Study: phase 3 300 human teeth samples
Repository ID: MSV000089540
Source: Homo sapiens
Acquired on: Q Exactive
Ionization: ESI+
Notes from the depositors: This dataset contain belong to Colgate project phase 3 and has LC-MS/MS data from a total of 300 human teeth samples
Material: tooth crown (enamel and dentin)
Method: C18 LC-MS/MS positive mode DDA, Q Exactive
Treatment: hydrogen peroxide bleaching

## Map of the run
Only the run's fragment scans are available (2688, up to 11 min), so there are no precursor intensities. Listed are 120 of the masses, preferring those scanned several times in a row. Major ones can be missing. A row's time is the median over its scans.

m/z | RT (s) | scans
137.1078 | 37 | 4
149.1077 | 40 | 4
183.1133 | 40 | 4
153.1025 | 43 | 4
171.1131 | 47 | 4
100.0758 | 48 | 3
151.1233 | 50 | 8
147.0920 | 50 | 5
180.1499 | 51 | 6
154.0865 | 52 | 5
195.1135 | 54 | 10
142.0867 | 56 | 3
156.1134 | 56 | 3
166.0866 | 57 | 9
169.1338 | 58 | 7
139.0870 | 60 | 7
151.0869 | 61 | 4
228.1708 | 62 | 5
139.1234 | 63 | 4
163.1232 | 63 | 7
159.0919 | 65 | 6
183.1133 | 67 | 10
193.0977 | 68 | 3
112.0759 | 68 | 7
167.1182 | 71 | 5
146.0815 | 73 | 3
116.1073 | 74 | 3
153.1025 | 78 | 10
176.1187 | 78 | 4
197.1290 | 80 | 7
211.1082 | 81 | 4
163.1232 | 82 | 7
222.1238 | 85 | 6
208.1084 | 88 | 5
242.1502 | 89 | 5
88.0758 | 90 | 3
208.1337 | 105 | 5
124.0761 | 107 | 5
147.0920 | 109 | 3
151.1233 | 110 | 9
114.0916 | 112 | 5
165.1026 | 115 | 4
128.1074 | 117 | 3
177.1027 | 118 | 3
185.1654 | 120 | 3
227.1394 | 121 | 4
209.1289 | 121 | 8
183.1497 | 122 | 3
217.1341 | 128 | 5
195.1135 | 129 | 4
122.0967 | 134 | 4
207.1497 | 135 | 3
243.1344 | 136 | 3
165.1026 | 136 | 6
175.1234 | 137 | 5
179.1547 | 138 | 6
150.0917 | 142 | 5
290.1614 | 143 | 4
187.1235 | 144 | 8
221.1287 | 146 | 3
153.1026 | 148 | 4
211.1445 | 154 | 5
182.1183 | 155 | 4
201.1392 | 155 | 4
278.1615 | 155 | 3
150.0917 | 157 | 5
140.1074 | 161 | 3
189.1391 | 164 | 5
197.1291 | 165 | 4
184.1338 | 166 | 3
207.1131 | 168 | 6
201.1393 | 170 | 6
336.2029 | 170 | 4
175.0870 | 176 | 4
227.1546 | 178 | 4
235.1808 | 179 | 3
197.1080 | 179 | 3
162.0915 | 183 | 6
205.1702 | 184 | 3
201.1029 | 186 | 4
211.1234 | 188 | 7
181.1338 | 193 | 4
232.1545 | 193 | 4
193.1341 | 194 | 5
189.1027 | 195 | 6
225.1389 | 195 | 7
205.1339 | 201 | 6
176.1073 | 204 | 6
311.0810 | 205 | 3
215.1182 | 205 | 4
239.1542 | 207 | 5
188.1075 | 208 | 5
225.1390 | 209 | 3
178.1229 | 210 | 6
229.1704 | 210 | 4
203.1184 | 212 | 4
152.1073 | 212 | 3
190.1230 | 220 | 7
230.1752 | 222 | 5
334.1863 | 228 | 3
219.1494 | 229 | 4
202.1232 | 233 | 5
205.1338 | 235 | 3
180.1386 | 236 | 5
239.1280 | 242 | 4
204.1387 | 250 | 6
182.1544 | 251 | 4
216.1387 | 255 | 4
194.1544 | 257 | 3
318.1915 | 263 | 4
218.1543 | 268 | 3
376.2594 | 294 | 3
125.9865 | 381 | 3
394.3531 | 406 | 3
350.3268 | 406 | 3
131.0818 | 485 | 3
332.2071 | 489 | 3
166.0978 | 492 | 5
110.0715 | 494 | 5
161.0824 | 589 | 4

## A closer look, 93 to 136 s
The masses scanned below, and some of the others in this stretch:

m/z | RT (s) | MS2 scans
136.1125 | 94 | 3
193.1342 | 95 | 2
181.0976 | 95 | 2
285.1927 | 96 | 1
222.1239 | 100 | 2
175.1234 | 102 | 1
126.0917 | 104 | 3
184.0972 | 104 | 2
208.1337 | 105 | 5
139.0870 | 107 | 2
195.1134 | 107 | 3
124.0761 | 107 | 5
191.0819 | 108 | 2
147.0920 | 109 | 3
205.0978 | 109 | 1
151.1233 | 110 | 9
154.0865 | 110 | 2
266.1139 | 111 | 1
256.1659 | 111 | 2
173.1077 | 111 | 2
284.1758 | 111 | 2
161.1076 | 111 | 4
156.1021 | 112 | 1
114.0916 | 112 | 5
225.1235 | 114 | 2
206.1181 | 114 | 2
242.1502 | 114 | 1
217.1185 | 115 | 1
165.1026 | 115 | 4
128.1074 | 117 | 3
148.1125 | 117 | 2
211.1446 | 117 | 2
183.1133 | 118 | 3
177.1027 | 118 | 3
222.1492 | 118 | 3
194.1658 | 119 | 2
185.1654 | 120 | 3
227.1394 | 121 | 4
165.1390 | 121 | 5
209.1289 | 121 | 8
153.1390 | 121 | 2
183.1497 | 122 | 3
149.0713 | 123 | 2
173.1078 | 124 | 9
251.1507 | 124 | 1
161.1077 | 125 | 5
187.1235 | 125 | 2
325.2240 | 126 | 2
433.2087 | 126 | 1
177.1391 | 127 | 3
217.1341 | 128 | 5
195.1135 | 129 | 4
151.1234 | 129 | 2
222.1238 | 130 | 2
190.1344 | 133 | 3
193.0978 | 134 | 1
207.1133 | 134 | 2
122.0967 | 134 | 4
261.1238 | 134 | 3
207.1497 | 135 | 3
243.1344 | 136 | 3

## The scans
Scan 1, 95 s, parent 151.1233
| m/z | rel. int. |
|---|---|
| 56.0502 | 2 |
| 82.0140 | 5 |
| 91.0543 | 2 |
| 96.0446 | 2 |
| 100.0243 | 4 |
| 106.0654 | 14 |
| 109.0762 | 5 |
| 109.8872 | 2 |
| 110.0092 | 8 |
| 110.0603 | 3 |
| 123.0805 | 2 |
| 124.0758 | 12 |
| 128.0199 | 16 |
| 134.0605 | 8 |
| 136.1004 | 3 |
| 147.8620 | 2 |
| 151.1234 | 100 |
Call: Best ion formula, uncertain: C9H15N2+. This scan alone may not settle the call.

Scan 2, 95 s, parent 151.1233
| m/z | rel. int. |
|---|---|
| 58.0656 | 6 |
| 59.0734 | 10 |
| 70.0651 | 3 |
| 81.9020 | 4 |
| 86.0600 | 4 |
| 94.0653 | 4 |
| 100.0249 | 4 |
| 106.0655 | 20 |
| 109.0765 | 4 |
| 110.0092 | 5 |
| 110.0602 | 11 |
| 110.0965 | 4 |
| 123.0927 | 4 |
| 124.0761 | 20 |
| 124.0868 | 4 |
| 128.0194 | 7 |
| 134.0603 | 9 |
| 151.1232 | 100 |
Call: Peaks explained: 123.0927 C7H11N2+, 110.0965 C7H12N+, 109.0765 C6H9N2+, 106.0655 C7H8N+, 94.0653 C6H8N+, 58.0656 C3H8N+. Best ion formula, uncertain: C9H15N2+.

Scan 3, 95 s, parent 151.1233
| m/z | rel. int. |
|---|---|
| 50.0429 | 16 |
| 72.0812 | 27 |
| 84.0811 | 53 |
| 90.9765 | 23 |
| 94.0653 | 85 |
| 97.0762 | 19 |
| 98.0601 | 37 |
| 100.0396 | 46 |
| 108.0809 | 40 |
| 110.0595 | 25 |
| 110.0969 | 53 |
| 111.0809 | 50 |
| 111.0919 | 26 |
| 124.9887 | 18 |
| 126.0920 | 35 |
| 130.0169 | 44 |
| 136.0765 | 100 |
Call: Fragment formulas: 111.0919 C6H11N2+, 110.0969 C7H12N+, 108.0809 C7H10N+, 94.0653 C6H8N+, 84.0811 C5H10N+, 72.0812 C4H10N+. Best ion formula, uncertain: C9H15N2+. Much of the strong signal is not assigned to this ion.

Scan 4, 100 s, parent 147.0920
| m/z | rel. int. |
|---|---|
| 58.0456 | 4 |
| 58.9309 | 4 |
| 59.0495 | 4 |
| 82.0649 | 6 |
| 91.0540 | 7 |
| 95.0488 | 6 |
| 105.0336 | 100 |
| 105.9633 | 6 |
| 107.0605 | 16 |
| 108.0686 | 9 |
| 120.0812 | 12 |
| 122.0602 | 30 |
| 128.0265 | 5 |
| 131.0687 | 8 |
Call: Best ion formula, uncertain: C9H11N2+. This scan alone may not settle the call. Much of the strong signal is not assigned to this ion.

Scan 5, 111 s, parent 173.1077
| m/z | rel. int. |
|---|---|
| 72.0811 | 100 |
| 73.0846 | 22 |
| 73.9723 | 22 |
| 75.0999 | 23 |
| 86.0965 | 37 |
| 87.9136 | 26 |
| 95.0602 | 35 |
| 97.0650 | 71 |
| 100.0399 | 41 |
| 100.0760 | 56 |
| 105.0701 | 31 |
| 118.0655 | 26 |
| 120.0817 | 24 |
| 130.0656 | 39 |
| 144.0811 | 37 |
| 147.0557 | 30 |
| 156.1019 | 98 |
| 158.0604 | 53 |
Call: Best ion formula, uncertain: C11H13N2+. This scan alone may not settle the call. Much of the strong signal is not assigned to this ion.

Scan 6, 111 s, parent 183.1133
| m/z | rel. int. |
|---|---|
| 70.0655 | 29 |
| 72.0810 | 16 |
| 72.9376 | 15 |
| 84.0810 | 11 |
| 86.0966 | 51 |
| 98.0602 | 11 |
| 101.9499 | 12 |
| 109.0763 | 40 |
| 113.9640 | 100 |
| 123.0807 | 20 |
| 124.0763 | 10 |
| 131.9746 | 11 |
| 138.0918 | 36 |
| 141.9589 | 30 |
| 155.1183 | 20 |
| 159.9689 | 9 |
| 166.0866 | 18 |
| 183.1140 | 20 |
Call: Best ion formula, uncertain: C9H15N2O2+. This scan alone may not settle the call. Estimated probability 0.89.

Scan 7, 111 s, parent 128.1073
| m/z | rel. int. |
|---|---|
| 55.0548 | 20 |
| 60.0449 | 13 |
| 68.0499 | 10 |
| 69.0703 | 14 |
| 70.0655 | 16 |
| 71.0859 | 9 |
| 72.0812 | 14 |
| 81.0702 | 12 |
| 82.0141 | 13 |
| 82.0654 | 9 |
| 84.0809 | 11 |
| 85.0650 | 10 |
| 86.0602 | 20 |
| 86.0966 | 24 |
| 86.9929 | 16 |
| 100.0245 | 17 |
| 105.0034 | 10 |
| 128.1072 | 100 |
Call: Peaks explained: 86.0966 C5H12N+, 86.0602 C4H8NO+, 72.0812 C4H10N+, 70.0655 C4H8N+, 69.0703 C5H9+, 55.0548 C4H7+. C7H14NO+; most likely C7H13NO as [M+H]+. No structure assigned. Estimated probability 0.78.

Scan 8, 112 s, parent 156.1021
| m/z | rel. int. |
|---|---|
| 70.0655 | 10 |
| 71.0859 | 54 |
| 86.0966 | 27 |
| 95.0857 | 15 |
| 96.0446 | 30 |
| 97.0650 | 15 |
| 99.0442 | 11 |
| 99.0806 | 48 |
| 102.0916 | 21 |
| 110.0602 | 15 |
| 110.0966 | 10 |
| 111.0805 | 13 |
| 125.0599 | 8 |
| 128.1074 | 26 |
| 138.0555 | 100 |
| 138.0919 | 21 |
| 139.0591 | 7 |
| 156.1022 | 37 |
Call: C8H14NO2+; most likely C8H13NO2 as [M+H]+. No structure assigned. Estimated probability 0.86.

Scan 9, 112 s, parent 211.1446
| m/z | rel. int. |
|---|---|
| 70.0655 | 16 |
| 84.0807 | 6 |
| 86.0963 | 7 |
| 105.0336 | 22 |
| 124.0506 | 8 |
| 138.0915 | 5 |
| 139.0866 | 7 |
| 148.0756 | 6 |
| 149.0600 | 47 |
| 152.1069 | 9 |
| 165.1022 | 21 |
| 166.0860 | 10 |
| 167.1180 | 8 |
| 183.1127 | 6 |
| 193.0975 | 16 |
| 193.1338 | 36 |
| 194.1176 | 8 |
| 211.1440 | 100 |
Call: Peaks explained: 193.1338 C11H17N2O+, 165.1022 C9H13N2O+, 105.0336 C7H5O+, 70.0655 C4H8N+. Ion formula C11H19N2O2+; adduct and structure open. Estimated probability 0.99.

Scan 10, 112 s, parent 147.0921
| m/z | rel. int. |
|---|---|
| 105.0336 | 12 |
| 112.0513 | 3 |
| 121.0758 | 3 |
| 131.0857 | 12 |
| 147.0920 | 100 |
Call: Ion formula C9H11N2+; adduct and structure open. This scan alone may not settle the call.

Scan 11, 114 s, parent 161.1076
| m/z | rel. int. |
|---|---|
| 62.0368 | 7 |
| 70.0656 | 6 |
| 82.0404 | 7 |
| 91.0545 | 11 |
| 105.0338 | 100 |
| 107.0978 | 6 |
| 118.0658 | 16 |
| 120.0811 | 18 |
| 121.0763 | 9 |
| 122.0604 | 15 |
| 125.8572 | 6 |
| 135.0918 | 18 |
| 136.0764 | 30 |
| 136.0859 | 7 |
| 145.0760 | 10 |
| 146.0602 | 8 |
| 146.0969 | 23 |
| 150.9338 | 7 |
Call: Best ion formula, uncertain: C10H13N2+. This scan alone may not settle the call. Much of the strong signal is not assigned to this ion.

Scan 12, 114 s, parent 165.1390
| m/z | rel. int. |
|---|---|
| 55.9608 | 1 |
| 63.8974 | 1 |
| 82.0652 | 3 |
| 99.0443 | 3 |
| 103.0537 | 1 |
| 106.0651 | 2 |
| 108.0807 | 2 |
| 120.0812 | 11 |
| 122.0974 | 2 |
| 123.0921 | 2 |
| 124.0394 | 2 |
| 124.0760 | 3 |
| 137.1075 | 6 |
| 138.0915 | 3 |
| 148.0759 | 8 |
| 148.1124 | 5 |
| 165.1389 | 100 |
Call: Assigned product ions: 148.1124 C10H14N+, 137.1075 C8H13N2+, 120.0812 C8H10N+, 82.0652 C5H8N+. Best ion formula, uncertain: C10H17N2+. Estimated probability 0.87.

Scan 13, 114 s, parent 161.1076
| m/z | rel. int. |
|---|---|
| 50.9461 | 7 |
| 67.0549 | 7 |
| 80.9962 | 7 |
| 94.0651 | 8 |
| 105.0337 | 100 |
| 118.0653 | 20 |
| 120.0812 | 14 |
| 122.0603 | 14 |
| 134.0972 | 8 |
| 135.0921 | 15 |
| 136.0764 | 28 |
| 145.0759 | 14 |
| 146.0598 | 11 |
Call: Best ion formula, uncertain: C10H13N2+. This scan alone may not settle the call. Much of the strong signal is not assigned to this ion.

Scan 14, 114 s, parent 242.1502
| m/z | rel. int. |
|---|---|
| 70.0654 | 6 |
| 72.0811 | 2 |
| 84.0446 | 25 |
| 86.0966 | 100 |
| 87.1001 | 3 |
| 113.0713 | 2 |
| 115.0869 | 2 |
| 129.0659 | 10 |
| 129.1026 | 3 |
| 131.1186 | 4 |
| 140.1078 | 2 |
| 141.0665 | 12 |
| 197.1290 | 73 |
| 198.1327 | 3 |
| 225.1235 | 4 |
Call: Assigned ions: 197.1290 C10H17N2O2+, 86.0966 C5H12N+, 84.0446 C4H6NO+. Tentatively CC(C)CC1NC(=O)C(CCC(N)=O)NC1=O or a related isomer (C11H19N3O3, [M+H]+). Estimated probability 0.51. Class: Carboxylic acids and derivatives.

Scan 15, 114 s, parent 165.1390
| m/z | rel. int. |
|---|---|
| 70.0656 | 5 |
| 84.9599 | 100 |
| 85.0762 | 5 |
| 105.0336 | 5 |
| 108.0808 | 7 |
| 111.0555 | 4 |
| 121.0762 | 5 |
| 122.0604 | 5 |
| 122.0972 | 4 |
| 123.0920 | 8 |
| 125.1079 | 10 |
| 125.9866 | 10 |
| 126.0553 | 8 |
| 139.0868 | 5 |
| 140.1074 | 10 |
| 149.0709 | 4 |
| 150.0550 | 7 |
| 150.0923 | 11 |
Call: Best ion formula, uncertain: C10H17N2+. This scan alone may not settle the call. Much of the strong signal is not assigned to this ion.

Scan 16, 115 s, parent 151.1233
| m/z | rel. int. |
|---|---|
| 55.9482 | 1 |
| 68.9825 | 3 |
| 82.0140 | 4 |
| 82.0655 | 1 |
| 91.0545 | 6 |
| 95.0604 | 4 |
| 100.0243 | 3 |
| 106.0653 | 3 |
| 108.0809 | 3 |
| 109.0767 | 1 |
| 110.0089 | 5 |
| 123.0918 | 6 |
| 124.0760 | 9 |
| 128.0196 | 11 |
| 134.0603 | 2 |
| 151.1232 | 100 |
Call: Best ion formula, uncertain: C9H15N2+. This scan alone may not settle the call.

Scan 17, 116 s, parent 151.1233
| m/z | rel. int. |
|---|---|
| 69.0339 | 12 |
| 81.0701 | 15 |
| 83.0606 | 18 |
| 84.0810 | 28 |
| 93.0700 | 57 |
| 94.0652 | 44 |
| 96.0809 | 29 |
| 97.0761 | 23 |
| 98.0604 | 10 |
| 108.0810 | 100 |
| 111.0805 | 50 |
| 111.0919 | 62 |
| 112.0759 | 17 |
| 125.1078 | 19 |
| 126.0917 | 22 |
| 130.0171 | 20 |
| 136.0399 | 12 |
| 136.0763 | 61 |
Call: Best ion formula, uncertain: C9H15N2+. This scan alone may not settle the call. Estimated probability 0.86.

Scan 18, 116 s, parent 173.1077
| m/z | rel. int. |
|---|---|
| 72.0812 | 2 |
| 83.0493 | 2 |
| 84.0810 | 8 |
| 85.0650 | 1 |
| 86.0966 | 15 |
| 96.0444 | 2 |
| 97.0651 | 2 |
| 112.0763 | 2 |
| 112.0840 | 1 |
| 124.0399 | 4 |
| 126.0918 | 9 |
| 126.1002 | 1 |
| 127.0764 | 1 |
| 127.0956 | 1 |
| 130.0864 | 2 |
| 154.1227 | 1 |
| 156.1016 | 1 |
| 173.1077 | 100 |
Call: Best ion formula, uncertain: C11H13N2+.

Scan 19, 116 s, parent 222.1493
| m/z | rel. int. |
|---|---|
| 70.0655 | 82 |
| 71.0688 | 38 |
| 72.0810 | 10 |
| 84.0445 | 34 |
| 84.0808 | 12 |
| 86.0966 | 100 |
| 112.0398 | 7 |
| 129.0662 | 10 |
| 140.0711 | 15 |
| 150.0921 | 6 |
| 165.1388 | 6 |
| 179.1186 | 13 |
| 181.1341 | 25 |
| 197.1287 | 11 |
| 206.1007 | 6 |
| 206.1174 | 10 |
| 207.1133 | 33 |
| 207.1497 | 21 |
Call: Ion formula C13H20NO2+; adduct and structure open. This scan alone may not settle the call. Estimated probability 0.97.

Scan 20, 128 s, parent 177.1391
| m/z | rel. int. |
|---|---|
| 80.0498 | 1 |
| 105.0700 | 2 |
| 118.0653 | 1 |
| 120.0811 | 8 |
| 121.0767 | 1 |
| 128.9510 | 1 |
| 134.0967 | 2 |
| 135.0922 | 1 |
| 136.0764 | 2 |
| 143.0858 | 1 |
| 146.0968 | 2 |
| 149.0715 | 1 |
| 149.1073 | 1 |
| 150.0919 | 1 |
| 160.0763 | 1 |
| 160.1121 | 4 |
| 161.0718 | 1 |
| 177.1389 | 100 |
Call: Fragment formulas: 160.1121 C11H14N+, 146.0968 C10H12N+, 120.0811 C8H10N+. C11H17N2+; most likely C11H16N2 as [M+H]+. No structure assigned. Estimated probability 0.75.

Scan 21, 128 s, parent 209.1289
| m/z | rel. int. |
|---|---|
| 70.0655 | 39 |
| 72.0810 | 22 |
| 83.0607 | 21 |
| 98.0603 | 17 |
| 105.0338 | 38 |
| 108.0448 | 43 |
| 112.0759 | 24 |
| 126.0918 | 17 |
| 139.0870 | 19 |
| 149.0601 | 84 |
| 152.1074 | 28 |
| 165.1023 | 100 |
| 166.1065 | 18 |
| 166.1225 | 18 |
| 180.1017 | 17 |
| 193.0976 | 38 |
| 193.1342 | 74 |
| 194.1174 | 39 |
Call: Ion formula C11H17N2O2+; adduct and structure open. This scan alone may not settle the call. Estimated probability 0.95.

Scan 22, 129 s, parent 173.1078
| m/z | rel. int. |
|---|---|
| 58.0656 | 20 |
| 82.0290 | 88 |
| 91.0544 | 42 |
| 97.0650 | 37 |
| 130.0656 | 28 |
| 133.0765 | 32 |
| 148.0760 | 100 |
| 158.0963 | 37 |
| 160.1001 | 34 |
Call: Best ion formula, uncertain: C11H13N2+. This scan alone may not settle the call. Much of the strong signal is not assigned to this ion.

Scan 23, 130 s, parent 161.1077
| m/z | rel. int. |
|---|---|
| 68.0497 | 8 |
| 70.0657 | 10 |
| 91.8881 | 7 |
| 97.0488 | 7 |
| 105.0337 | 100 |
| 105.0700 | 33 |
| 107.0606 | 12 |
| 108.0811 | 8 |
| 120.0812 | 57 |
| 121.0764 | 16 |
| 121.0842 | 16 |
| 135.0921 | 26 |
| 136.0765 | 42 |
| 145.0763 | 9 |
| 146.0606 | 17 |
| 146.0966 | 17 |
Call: Fragment formulas: 135.0921 C8H11N2+, 120.0812 C8H10N+, 105.0700 C8H9+. Best ion formula, uncertain: C10H13N2+. Much of the strong signal is not assigned to this ion.

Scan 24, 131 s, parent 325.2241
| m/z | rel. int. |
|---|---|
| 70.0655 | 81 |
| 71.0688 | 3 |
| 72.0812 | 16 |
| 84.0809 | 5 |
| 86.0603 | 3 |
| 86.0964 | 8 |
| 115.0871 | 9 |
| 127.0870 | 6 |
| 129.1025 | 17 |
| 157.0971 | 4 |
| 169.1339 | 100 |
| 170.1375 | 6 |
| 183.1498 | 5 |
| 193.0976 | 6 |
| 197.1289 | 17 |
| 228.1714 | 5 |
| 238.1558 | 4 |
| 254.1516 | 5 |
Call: Peaks explained: 169.1339 C9H17N2O+, 70.0655 C4H8N+. C16H29N4O3+; most likely C16H28N4O3 as [M+H]+. No structure assigned. Estimated probability 0.90.

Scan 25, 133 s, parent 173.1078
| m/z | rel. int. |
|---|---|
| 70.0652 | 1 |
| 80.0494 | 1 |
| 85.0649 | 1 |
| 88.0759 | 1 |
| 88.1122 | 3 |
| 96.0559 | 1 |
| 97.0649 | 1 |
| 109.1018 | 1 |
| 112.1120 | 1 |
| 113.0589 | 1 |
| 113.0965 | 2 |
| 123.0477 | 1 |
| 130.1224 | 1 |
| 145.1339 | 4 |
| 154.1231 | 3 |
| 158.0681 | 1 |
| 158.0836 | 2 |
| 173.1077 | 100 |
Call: Ion formula C11H13N2+; adduct and structure open. This scan alone may not settle the call.

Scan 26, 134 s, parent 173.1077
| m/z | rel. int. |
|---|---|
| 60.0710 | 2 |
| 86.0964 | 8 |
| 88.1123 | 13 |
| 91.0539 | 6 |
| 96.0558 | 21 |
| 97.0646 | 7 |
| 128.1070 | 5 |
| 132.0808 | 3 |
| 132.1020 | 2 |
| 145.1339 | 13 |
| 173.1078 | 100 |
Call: Best ion formula, uncertain: C11H13N2+. This scan alone may not settle the call.

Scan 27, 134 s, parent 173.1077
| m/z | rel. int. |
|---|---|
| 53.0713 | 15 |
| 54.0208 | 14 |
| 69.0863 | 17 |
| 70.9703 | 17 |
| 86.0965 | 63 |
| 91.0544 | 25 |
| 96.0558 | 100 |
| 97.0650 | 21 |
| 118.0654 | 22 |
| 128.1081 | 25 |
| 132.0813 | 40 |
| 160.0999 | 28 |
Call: Best ion formula, uncertain: C11H13N2+. This scan alone may not settle the call. Much of the strong signal is not assigned to this ion.

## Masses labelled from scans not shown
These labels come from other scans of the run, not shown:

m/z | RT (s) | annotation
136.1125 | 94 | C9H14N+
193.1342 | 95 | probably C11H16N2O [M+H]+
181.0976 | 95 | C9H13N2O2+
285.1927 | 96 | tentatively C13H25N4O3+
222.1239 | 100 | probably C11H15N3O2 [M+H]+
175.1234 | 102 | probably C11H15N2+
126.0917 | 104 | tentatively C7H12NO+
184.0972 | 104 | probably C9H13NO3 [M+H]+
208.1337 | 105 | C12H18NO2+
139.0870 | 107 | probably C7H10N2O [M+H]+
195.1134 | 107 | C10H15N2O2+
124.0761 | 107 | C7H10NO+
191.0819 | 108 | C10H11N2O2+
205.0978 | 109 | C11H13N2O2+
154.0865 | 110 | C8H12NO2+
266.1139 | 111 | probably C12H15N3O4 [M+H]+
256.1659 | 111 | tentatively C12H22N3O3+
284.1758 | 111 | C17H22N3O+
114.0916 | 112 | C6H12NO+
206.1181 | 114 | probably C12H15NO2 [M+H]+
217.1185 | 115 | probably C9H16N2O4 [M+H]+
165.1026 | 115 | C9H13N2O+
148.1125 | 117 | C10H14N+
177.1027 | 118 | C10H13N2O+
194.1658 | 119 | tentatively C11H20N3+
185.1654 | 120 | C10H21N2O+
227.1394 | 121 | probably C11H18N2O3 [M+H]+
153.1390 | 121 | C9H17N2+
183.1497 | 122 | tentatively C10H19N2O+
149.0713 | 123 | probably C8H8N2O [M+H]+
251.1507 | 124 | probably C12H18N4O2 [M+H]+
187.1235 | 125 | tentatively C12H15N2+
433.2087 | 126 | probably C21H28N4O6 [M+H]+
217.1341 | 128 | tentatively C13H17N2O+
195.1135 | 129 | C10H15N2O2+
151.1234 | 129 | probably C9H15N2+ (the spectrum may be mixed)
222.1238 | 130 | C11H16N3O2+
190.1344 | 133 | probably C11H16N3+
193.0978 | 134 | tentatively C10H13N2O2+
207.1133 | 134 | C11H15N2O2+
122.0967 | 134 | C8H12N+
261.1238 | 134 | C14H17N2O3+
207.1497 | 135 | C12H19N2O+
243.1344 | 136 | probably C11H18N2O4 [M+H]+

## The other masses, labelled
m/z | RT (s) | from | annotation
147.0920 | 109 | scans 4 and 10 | tentatively C9H11N2+ (the spectrum may be mixed)
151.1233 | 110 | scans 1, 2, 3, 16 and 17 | tentatively C9H15N2+
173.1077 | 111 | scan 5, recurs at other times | tentatively C11H13N2+ (the spectrum may be mixed) (perhaps background, or a peak's tail)
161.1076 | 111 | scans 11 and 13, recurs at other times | tentatively C10H13N2+ (the spectrum may be mixed) (perhaps background, or a peak's tail)
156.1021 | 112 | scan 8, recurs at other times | probably C8H13NO2 [M+H]+ (perhaps background, or a peak's tail)
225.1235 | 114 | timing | probably [M+H-NH3]+ of the molecule that gives 242.1502 (tentatively CC(C)CC1NC(=O)C(CCC(N)=O)NC1=O or an isomer)
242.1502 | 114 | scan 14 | tentatively CC(C)CC1NC(=O)C(CCC(N)=O)NC1=O or an isomer, C11H19N3O3 [M+H]+
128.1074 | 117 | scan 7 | probably C7H13NO [M+H]+
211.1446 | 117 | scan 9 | C11H19N2O2+
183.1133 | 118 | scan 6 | tentatively C9H15N2O2+
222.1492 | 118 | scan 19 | probably C13H20NO2+
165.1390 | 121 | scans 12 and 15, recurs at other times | tentatively C10H17N2+ (perhaps background, or a peak's tail)
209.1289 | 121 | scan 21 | probably C11H17N2O2+
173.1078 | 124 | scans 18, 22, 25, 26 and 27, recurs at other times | tentatively C11H13N2+ (perhaps background, or a peak's tail)
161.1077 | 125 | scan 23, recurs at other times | tentatively C10H13N2+ (the spectrum may be mixed) (perhaps background, or a peak's tail)
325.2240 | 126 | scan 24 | probably C16H28N4O3 [M+H]+
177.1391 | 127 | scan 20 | probably C11H16N2 [M+H]+

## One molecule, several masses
- At 114 s, 2 masses probably come from one molecule, tentatively CC(C)CC1NC(=O)C(CCC(N)=O)NC1=O or an isomer (C11H19N3O3): 242.1502 [M+H]+ and 225.1235 [M+H-NH3]+.